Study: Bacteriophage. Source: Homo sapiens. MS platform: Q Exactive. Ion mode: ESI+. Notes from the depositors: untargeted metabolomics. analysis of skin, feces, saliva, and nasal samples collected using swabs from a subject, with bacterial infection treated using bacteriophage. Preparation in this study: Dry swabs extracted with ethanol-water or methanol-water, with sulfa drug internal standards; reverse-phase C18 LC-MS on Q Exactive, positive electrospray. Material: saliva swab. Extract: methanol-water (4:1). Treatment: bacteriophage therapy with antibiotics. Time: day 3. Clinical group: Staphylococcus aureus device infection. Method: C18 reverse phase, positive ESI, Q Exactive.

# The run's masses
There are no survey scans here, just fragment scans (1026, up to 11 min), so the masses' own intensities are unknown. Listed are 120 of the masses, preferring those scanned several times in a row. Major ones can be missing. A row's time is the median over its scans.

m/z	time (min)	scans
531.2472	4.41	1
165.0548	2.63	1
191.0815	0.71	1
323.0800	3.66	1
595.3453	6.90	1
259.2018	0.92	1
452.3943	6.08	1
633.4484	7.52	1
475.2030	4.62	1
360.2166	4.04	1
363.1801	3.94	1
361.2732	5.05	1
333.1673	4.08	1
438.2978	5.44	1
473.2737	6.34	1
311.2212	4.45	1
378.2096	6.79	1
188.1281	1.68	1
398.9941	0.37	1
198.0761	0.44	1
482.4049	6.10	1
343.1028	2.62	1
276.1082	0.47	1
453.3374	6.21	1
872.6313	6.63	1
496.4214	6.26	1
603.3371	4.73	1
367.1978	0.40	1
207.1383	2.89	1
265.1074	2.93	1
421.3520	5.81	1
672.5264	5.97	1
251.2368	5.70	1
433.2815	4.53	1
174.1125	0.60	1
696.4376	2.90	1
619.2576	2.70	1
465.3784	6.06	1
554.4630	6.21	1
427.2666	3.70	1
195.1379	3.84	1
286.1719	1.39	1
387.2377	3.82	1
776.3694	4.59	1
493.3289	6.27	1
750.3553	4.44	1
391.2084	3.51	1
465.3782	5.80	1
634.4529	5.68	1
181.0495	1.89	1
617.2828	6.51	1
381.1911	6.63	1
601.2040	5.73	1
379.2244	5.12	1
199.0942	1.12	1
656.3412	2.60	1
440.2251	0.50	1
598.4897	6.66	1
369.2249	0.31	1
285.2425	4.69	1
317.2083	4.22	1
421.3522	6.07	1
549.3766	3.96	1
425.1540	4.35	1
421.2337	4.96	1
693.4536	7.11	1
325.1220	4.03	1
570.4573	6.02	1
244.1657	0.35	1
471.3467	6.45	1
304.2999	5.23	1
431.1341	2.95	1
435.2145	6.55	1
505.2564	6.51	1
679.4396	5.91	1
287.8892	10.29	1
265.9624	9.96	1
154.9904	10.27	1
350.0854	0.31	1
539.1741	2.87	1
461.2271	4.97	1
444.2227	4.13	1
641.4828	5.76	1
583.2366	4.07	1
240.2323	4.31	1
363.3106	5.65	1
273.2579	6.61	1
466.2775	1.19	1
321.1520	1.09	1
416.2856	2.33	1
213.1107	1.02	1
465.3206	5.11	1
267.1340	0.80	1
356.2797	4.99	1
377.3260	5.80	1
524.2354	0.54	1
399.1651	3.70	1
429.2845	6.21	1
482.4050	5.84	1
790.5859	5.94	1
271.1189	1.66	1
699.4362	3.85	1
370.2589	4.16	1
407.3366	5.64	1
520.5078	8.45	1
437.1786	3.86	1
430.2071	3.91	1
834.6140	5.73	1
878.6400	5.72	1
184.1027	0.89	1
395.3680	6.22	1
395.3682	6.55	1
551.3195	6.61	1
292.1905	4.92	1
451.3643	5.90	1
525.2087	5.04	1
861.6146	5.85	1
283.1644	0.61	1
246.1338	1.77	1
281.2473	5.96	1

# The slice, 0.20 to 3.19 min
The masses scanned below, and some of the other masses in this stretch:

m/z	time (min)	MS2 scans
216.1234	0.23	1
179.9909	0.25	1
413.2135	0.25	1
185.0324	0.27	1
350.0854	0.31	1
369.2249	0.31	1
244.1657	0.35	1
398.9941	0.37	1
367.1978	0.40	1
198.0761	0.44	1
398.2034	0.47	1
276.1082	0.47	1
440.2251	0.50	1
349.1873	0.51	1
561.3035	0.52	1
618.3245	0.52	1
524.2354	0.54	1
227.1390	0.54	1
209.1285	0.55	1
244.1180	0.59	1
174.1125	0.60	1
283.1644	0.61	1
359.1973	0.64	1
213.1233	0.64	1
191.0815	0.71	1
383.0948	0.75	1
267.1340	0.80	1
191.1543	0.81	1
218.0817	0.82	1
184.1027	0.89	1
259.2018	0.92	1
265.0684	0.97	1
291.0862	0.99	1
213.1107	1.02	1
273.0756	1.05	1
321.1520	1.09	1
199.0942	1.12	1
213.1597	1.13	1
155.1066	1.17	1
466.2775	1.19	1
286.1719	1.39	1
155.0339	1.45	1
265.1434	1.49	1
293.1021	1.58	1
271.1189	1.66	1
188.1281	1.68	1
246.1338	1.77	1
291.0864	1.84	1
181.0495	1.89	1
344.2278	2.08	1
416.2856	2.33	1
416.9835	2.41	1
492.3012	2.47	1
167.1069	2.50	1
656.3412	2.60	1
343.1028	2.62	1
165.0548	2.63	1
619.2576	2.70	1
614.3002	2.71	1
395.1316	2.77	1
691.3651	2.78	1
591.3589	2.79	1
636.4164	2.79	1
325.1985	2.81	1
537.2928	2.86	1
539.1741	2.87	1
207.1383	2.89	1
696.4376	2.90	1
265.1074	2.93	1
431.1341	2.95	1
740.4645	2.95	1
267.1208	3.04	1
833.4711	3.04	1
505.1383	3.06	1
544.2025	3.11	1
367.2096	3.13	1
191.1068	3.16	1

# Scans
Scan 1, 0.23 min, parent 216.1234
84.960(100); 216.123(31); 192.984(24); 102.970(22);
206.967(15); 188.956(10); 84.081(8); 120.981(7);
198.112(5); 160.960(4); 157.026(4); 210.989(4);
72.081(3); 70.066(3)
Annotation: Best ion formula, uncertain: C10H18NO4+. This ion alone may not settle the call. Some main peaks are unassigned, so the spectrum may be mixed.

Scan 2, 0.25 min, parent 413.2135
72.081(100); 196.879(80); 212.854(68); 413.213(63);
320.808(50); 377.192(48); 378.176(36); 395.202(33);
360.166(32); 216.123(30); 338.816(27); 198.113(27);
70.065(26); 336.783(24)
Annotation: Losses from the precursor: H2O to 395.202, H2O + NH3 to 378.176, 2 H2O to 377.192. Fragments with one fitting formula: 72.081 C4H10N+, 70.065 C4H8N+.

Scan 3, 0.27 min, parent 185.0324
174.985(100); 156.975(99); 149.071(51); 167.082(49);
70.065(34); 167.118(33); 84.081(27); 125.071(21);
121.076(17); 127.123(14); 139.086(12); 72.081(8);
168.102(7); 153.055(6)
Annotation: Not annotated.

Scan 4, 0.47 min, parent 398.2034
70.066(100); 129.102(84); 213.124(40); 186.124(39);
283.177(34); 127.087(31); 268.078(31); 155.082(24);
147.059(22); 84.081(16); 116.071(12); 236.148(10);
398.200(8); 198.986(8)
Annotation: Likely formula C17H27N5O6 ([M+H]+, ion C17H28N5O6+). Class: Polypeptides.
Possible structures for C17H27N5O6 [M+H]+ (probability):
NC(=O)CCC(N)C(=O)NCC(=O)N1CCCC1C(=O)N1CCCC1C(=O)O (in silico) (0.19)
none of these (0.81)
Assigned peaks:
70.066 C4H8N+
84.081 C5H10N+
116.071 C5H10NO2+
127.087 C6H11N2O+
129.102 C6H13N2O+
155.082 C7H11N2O2+
186.124 C8H16N3O2+
213.124 C10H17N2O3+ loss of C7H11N3O3
283.177 C13H23N4O3+ loss of C4H5NO3
398.200 precursor

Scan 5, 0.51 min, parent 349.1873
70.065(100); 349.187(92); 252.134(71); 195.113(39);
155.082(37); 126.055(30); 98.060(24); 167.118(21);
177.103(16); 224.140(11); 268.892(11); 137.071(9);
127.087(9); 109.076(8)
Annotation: Likely formula C17H24N4O4 ([M+H]+, ion C17H25N4O4+).
Possible structures (probability):
O=C1NCC(=O)N2CCCC2C(=O)N2CCCC2C(=O)N2CCCC12 as [M+H]+ (in silico) (0.14)
O=C(O)C1CCCN1C(=O)CNC(=O)C1CCCN1C(=O)C1CCCN1 as [M+H-H2O]+ (in silico) (0.04)
none of these (0.82)
Assigned peaks:
70.065 C4H8N+
98.060 C5H8NO+
109.076 C6H9N2+
126.055 C6H8NO2+
127.087 C6H11N2O+
137.071 C7H9N2O+
155.082 C7H11N2O2+ loss of C10H14N2O2
167.118 C9H15N2O+ loss of C8H10N2O3
177.103 C10H13N2O+ loss of C7H12N2O3
195.113 C10H15N2O2+ loss of C7H10N2O2
224.140 C11H18N3O2+ loss of C6H7NO2
252.134 C12H18N3O3+ loss of C5H7NO
349.187 precursor

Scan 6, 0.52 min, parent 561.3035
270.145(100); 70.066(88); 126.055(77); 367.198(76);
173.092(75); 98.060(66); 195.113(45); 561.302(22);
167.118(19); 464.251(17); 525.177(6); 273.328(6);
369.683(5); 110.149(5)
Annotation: Likely formula C27H40N6O7 ([M+H]+, ion C27H41N6O7+).
Possible structures for C27H40N6O7 [M+H]+ (probability):
O=C(O)CNC(=O)C1CCCN1C(=O)C1CCCN1C(=O)C1CCCN1C(=O)C1CCCN1C(=O)C1CCCN1 (in silico) (0.20)
O=C(O)C1CCCN1C(=O)CNC(=O)C1CCCN1C(=O)C1CCCN1C(=O)C1CCCN1C(=O)C1CCCN1 (in silico) (0.03)
none of these (0.77)
Assigned peaks:
70.066 C4H8N+
98.060 C5H8NO+
126.055 C6H8NO2+
167.118 C9H15N2O+
173.092 C7H13N2O3+
195.113 C10H15N2O2+
270.145 C12H20N3O4+
367.198 C17H27N4O5+ loss of C10H14N2O2
464.251 C22H34N5O6+ loss of C5H7NO
561.302 precursor

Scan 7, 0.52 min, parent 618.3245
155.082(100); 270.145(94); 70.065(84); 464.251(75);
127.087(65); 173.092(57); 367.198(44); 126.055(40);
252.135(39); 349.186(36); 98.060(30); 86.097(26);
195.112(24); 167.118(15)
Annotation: Likely formula C29H43N7O8 ([M+H]+, ion C29H44N7O8+). Class: Polypeptides.
Possible structures for C29H43N7O8 [M+H]+ (probability):
NCC(=O)N1CCCC1C(=O)N1CCCC1C(=O)N1CCCC1C(=O)N1CCCC1C(=O)N1CCCC1C(=O)NCC(=O)O (in silico) (0.20)
none of these (0.80)
Assigned peaks:
70.065 C4H8N+
86.097 C5H12N+
98.060 C5H8NO+
126.055 C6H8NO2+
127.087 C6H11N2O+
155.082 C7H11N2O2+
167.118 C9H15N2O+
173.092 C7H13N2O3+
195.112 C10H15N2O2+
252.135 C12H18N3O3+
270.145 C12H20N3O4+
367.198 C17H27N4O5+
464.251 C22H34N5O6+ loss of C7H10N2O2

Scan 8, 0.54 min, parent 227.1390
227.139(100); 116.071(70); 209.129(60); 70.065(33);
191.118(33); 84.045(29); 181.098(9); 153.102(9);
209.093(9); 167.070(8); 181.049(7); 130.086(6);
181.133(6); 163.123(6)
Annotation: Likely formula C11H18N2O3 ([M+H]+, ion C11H19N2O3+).
Assigned peaks:
70.065 C4H8N+ loss of C7H11NO3
84.045 C4H6NO+ loss of C7H13NO2
116.071 C5H10NO2+ loss of C6H9NO
130.086 C6H12NO2+ loss of C5H7NO
153.102 C8H13N2O+ loss of C3H6O2
163.123 C10H15N2+ loss of CH2O2 + H2O
167.070 C9H11O3+ loss of C2H8N2
181.098 C9H13N2O2+ loss of C2H6O
181.133 C10H17N2O+ loss of CH2O2
191.118 C11H15N2O+ loss of 2 H2O
209.129 C11H17N2O2+ loss of H2O
227.139 precursor

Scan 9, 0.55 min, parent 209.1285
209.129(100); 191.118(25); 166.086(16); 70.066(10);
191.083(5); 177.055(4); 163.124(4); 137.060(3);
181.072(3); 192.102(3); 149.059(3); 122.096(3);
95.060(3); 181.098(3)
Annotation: Comes out with scan 8, and the two masses fit one molecule, C11H18N2O3, as [M+H]+ there and [M+H-H2O]+ here. The ion is then C11H17N2O2+.
Assigned peaks:
70.066 C4H8N+ loss of C7H9NO2
95.060 C5H7N2+ loss of C6H10O2
122.096 C8H12N+ loss of C3H5NO2
137.060 C8H9O2+ loss of C3H8N2
149.059 C9H9O2+ loss of C2H8N2
163.124 C10H15N2+ loss of CH2O2
166.086 C9H12NO2+ loss of C2H5N
181.098 C9H13N2O2+ loss of C2H4
191.118 C11H15N2O+ loss of H2O
192.102 C11H14NO2+ loss of NH3
209.129 precursor

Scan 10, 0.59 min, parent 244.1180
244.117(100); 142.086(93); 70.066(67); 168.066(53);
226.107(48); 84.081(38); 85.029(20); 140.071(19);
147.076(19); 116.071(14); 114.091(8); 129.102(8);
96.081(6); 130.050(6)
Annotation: Composition C11H18NO5+; not identified further.
Assigned peaks:
70.066 C4H8N+ loss of C7H10O5
84.081 C5H10N+ loss of C6H8O5
85.029 C4H5O2+ loss of C7H13NO3
96.081 C6H10N+ loss of C5H8O5
114.091 C6H12NO+ loss of C5H6O4
116.071 C5H10NO2+ loss of C6H8O3
130.050 C5H8NO3+ loss of C6H10O2
140.071 C7H10NO2+ loss of C4H8O3
142.086 C7H12NO2+ loss of C4H6O3
168.066 C8H10NO3+ loss of C3H8O2
226.107 C11H16NO4+ loss of H2O
244.117 precursor

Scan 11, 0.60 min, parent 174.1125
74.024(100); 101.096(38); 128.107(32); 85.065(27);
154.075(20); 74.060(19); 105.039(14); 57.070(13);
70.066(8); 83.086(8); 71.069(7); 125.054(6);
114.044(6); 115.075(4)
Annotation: Likely formula C8H15NO3 ([M+H]+, ion C8H16NO3+). Class: Carboxylic acids and derivatives.
Possible structures for C8H15NO3 [M+H]+ (probability):
2-amino-4-oxooctanoic acid, CCCCC(=O)CC(N)C(=O)O (0.24)
CC(C)CC(=O)CC(N)C(=O)O (in silico) (0.06)
none of these (0.70)
Assigned peaks:
57.070 C4H9+ loss of C4H7NO3
70.066 C4H8N+ loss of C4H8O3
74.024 C2H4NO2+ loss of C6H12O
74.060 C3H8NO+ loss of C5H8O2
83.086 C6H11+ loss of C2H5NO3
85.065 C5H9O+ loss of C3H7NO2
101.096 C6H13O+ loss of C2H3NO2
115.075 C6H11O2+ loss of C2H5NO
128.107 C7H14NO+ loss of CH2O2

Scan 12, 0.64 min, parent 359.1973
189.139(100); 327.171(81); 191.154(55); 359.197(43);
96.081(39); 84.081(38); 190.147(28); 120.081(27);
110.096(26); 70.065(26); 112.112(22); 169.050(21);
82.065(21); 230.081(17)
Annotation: Likely formula C20H26N2O4 ([M+H]+, ion C20H27N2O4+).
Assigned peaks:
70.065 C4H8N+
82.065 C5H8N+
84.081 C5H10N+
96.081 C6H10N+
110.096 C7H12N+
112.112 C7H14N+
120.081 C8H10N+
169.050 C8H9O4+ loss of C12H18N2
189.139 C12H17N2+ loss of C8H10O4
190.147 C12H18N2+•
191.154 C12H19N2+ loss of C8H8O4
230.081 C13H12NO3+ loss of C7H15NO
327.171 C19H23N2O3+ loss of CH4O
359.197 precursor

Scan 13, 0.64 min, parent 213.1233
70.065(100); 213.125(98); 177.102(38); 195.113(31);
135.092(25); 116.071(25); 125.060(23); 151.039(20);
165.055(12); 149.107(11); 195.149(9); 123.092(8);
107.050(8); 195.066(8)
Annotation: Composition C10H17N2O3+; not identified further.
Assigned peaks:
70.065 C4H8N+ loss of C6H9NO3
107.050 C7H7O+ loss of C3H10N2O2
116.071 C5H10NO2+ loss of C5H7NO
123.092 C7H11N2+ loss of C3H6O3
125.060 C7H9O2+ loss of C3H8N2O
135.092 C8H11N2+ loss of C2H6O3
149.107 C9H13N2+ loss of CH2O2 + H2O
177.102 C10H13N2O+ loss of 2 H2O
195.113 C10H15N2O2+ loss of H2O
213.125 precursor

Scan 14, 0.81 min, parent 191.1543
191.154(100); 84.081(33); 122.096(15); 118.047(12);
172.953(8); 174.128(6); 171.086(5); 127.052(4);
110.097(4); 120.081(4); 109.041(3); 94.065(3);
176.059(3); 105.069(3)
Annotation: Composition C12H19N2+; not identified further.
Assigned peaks:
84.081 C5H10N+ loss of C7H9N
94.065 C6H8N+ loss of C6H11N
105.069 C8H9+ loss of C4H10N2
110.097 C7H12N+ loss of C5H7N
120.081 C8H10N+ loss of C4H9N
122.096 C8H12N+ loss of C4H7N
174.128 C12H16N+ loss of NH3
191.154 precursor

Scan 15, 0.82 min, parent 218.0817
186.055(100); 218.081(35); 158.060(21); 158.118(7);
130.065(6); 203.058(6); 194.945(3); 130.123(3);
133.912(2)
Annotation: Likely formula C12H11NO3 ([M+H]+, ion C12H12NO3+).
Assigned peaks:
130.065 C9H8N+ loss of C3H4O3
158.060 C10H8NO+ loss of C2H4O2
186.055 C11H8NO2+ loss of CH4O
218.081 precursor

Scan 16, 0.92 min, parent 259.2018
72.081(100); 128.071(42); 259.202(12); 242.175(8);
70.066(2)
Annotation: Likely formula C13H26N2O3 ([M+H]+, ion C13H27N2O3+).
Assigned peaks:
72.081 C4H10N+ loss of C9H17NO3
128.071 C6H10NO2+ loss of C7H17NO
242.175 C13H24NO3+ loss of NH3
259.202 precursor

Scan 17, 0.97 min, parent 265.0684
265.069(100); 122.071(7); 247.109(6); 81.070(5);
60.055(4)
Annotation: Likely formula C11H14O6 ([M+Na]+, ion C11H14NaO6+). Class: Organooxygen compounds. This ion alone may not settle the call.
Assigned peaks:
81.070 C6H9+ loss of C5H5NaO6
265.069 precursor

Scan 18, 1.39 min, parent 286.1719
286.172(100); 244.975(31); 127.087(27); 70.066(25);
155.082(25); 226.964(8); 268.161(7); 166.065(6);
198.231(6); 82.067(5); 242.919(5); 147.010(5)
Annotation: Losses from the precursor: H2O to 268.161. Fragments with one fitting formula: 70.066 C4H8N+.

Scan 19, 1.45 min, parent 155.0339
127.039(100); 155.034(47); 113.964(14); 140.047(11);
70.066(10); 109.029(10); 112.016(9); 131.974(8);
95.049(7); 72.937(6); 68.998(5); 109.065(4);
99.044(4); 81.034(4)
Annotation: Losses from the precursor: CO to 127.039, CH2O2 to 109.029. Fragments with one fitting formula: 127.039 C6H7O3+, 109.029 C6H5O2+, 95.049 C6H7O+.

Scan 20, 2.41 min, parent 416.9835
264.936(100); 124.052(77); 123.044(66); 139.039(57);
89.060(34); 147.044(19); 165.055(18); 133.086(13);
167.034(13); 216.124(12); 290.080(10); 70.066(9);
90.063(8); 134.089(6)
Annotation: Fragments with one fitting formula: 139.039 C7H7O3+, 133.086 C6H13O3+, 123.044 C7H7O2+, 89.060 C4H9O2+, 70.066 C4H8N+.

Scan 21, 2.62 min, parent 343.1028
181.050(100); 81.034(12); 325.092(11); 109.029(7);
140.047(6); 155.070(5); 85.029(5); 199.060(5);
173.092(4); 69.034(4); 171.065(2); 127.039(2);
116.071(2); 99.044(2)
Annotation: [M+H-H2O]+ of C15H20O10; a weak lead is COc1cc(C(=O)OCC2OC(O)C(O)C(O)C2O)cc(OC)c1O or something close to it. Class: Tannins.
Assigned peaks:
81.034 C5H5O+
85.029 C4H5O2+
109.029 C6H5O2+
155.070 C8H11O3+ loss of C7H8O6
181.050 C9H9O4+ loss of C6H10O5
199.060 C9H11O5+ loss of C6H8O4
325.092 C15H17O8+ loss of H2O

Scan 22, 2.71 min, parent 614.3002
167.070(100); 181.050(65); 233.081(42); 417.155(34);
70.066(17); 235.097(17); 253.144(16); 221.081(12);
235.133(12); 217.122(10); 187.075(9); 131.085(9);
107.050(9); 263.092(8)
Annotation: Likely formula C26H44O15 ([M+NH4]+, ion C26H48NO15+). A better scan would help confirm this.
Assigned peaks:
107.050 C7H7O+
131.085 C10H11+
167.070 C9H11O3+
181.050 C9H9O4+
187.075 C12H11O2+
217.122 C14H17O2+
221.081 C12H13O4+
233.081 C13H13O4+
235.097 C13H15O4+
235.133 C14H19O3+
253.144 C14H21O4+
263.092 C14H15O5+

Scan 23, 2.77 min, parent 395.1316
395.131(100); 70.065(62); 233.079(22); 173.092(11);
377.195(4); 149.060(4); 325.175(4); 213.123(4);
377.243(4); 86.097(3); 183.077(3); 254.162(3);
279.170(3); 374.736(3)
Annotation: Tentative formulas, best first: C15H19N6O7+, score 0.13. Losses from the precursor: C6H10O5 to 233.079. Fragments with one fitting formula: 173.092 C7H13N2O3+, 70.065 C4H8N+.

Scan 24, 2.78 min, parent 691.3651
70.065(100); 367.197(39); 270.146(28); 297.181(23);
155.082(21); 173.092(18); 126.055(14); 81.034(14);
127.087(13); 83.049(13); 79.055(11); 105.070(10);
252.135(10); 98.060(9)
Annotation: Tentative formulas, best first: C32H55N2O14+, score 0.26. Fragments with one fitting formula: 173.092 C7H13N2O3+, 155.082 C7H11N2O2+, 127.087 C6H11N2O+, 126.055 C6H8NO2+, 105.070 C8H9+, 98.060 C5H8NO+, 83.049 C5H7O+, 81.034 C5H5O+, 79.055 C6H7+, 70.065 C4H8N+.

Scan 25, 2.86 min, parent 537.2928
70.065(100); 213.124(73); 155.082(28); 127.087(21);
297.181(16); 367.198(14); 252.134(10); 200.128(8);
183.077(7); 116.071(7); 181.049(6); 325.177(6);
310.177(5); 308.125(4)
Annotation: Fragments with one fitting formula: 155.082 C7H11N2O2+, 127.087 C6H11N2O+, 116.071 C5H10NO2+, 70.065 C4H8N+.

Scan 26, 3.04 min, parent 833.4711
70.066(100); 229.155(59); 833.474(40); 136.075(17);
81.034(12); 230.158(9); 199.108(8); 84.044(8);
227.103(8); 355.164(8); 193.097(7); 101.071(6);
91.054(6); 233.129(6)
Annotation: Fragments with one fitting formula: 136.075 C8H10NO+, 101.071 C4H9N2O+, 91.054 C7H7+, 84.044 C4H6NO+, 81.034 C5H5O+, 70.066 C4H8N+.

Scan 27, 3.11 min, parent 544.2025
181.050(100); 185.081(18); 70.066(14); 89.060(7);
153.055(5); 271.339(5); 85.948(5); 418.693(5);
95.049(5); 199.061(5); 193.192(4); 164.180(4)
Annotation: [M+NH4]+ of C24H30O13; a weak lead is COc1cc(C(=O)OCC2OC(Oc3cc(OC)c(OC)c(OC)c3)C(O)C(O)C2O)cc(OC)c1O or something close to it. Class: Tannins.
Possible structures for C24H30O13 [M+NH4]+ (probability):
COc1cc(C(=O)OCC2OC(Oc3cc(OC)c(OC)c(OC)c3)C(O)C(O)C2O)cc(OC)c1O (0.16)
COc1cc(OC)c(OC2OC(COC(=O)c3cc(OC)c(O)c(OC)c3)C(O)C(O)C2O)c(OC)c1 (in silico) (0.04)
none of these (0.80)
Assigned peaks:
89.060 C4H9O2+
95.049 C6H7O+
153.055 C8H9O3+
181.050 C9H9O4+
185.081 C9H13O4+
199.061 C9H11O5+

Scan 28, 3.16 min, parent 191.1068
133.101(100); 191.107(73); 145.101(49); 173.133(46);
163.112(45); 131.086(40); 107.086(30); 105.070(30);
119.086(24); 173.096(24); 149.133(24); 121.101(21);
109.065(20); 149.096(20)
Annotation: Likely formula C12H14O2 ([M+H]+, ion C12H15O2+).
Possible structures for C12H14O2 [M+H]+ (probability):
Ligustilide, CCCC=C1OC(=O)C2=C1CCC=C2 (0.36)
none of these (0.64)
Assigned peaks:
105.070 C8H9+ loss of C4H6O2
107.086 C8H11+ loss of C4H4O2
109.065 C7H9O+ loss of C5H6O
119.086 C9H11+ loss of C3H4O2
121.101 C9H13+ loss of C3H2O2
131.086 C10H11+ loss of C2H4O2
133.101 C10H13+ loss of C2H2O2
145.101 C11H13+ loss of CH2O2
149.096 C10H13O+ loss of C2H2O
163.112 C11H15O+ loss of CO
173.096 C12H13O+ loss of H2O
191.107 precursor

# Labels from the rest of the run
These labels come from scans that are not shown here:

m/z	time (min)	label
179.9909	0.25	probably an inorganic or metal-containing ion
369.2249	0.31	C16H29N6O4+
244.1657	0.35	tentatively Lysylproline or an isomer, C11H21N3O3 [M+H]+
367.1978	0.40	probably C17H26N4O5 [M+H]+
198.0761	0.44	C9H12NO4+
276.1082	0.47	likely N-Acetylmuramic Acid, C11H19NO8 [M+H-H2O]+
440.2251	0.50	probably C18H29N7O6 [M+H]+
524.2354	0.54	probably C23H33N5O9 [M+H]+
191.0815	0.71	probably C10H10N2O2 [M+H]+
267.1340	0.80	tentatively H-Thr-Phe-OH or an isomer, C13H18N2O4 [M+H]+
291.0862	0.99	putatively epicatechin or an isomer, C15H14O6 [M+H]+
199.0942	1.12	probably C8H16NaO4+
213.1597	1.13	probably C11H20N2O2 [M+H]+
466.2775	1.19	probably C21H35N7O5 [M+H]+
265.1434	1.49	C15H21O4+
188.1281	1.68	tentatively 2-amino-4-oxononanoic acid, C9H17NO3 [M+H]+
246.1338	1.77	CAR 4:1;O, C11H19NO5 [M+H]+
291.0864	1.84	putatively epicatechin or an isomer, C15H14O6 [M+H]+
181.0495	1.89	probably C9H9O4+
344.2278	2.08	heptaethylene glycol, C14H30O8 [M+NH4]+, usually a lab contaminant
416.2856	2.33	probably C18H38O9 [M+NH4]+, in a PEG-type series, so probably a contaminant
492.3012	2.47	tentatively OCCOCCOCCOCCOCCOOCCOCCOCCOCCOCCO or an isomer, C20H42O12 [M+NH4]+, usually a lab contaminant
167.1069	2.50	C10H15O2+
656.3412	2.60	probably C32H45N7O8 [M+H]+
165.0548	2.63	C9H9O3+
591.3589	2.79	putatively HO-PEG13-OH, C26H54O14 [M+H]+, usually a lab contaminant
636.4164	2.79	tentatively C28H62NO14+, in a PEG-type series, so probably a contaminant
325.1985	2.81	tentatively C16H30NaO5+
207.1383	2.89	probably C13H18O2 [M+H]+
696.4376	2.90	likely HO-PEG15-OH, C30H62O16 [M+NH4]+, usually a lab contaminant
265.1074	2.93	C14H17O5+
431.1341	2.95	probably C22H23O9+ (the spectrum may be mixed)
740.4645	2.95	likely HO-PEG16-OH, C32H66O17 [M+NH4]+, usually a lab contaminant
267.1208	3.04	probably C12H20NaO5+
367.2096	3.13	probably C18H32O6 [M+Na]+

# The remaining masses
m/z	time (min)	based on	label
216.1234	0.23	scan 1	tentatively C10H18NO4+ (the spectrum may be mixed)
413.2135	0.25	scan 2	unknown
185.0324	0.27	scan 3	unknown
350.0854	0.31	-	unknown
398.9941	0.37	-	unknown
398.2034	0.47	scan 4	probably C17H27N5O6 [M+H]+
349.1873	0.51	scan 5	probably C17H24N4O4 [M+H]+
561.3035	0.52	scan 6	probably C27H40N6O7 [M+H]+
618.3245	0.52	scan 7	probably C29H43N7O8 [M+H]+
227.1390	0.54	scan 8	probably C11H18N2O3 [M+H]+
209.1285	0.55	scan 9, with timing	probably [M+H-H2O]+ of the molecule that gives 227.1390 (C11H18N2O3)
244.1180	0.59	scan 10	C11H18NO5+
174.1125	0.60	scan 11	probably C8H15NO3 [M+H]+
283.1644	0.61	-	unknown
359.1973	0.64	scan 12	probably C20H26N2O4 [M+H]+
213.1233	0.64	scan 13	C10H17N2O3+
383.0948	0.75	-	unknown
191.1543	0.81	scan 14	C12H19N2+
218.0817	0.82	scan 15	probably C12H11NO3 [M+H]+
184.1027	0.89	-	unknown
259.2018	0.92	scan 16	probably C13H26N2O3 [M+H]+
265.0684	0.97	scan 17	probably C11H14O6 [M+Na]+
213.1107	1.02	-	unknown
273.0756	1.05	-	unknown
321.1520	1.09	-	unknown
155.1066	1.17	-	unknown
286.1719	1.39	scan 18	unknown
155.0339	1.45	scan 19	unknown
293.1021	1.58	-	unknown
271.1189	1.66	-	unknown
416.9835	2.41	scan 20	unknown
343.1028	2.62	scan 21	tentatively COc1cc(C(=O)OCC2OC(O)C(O)C(O)C2O)cc(OC)c1O or an isomer, C15H20O10 [M+H-H2O]+
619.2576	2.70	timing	probably [M+Na]+ of the molecule that gives 614.3002 (C26H44O15)
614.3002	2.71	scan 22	probably C26H44O15 [M+NH4]+
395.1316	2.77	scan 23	unknown
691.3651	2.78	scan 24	unknown
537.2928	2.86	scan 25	unknown
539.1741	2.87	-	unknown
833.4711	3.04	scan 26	unknown
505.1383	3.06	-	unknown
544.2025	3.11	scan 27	tentatively COc1cc(C(=O)OCC2OC(Oc3cc(OC)c(OC)c(OC)c3)C(O)C(O)C2O)cc(OC)c1O or an isomer, C24H30O13 [M+NH4]+
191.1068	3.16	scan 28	probably C12H14O2 [M+H]+

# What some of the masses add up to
- At 0.54 min, 2 masses probably come from one molecule, C11H18N2O3: 227.1390 [M+H]+ and 209.1285 [M+H-H2O]+.
- At 2.71 min, 2 masses probably come from one molecule, C26H44O15: 614.3002 [M+NH4]+ and 619.2576 [M+Na]+.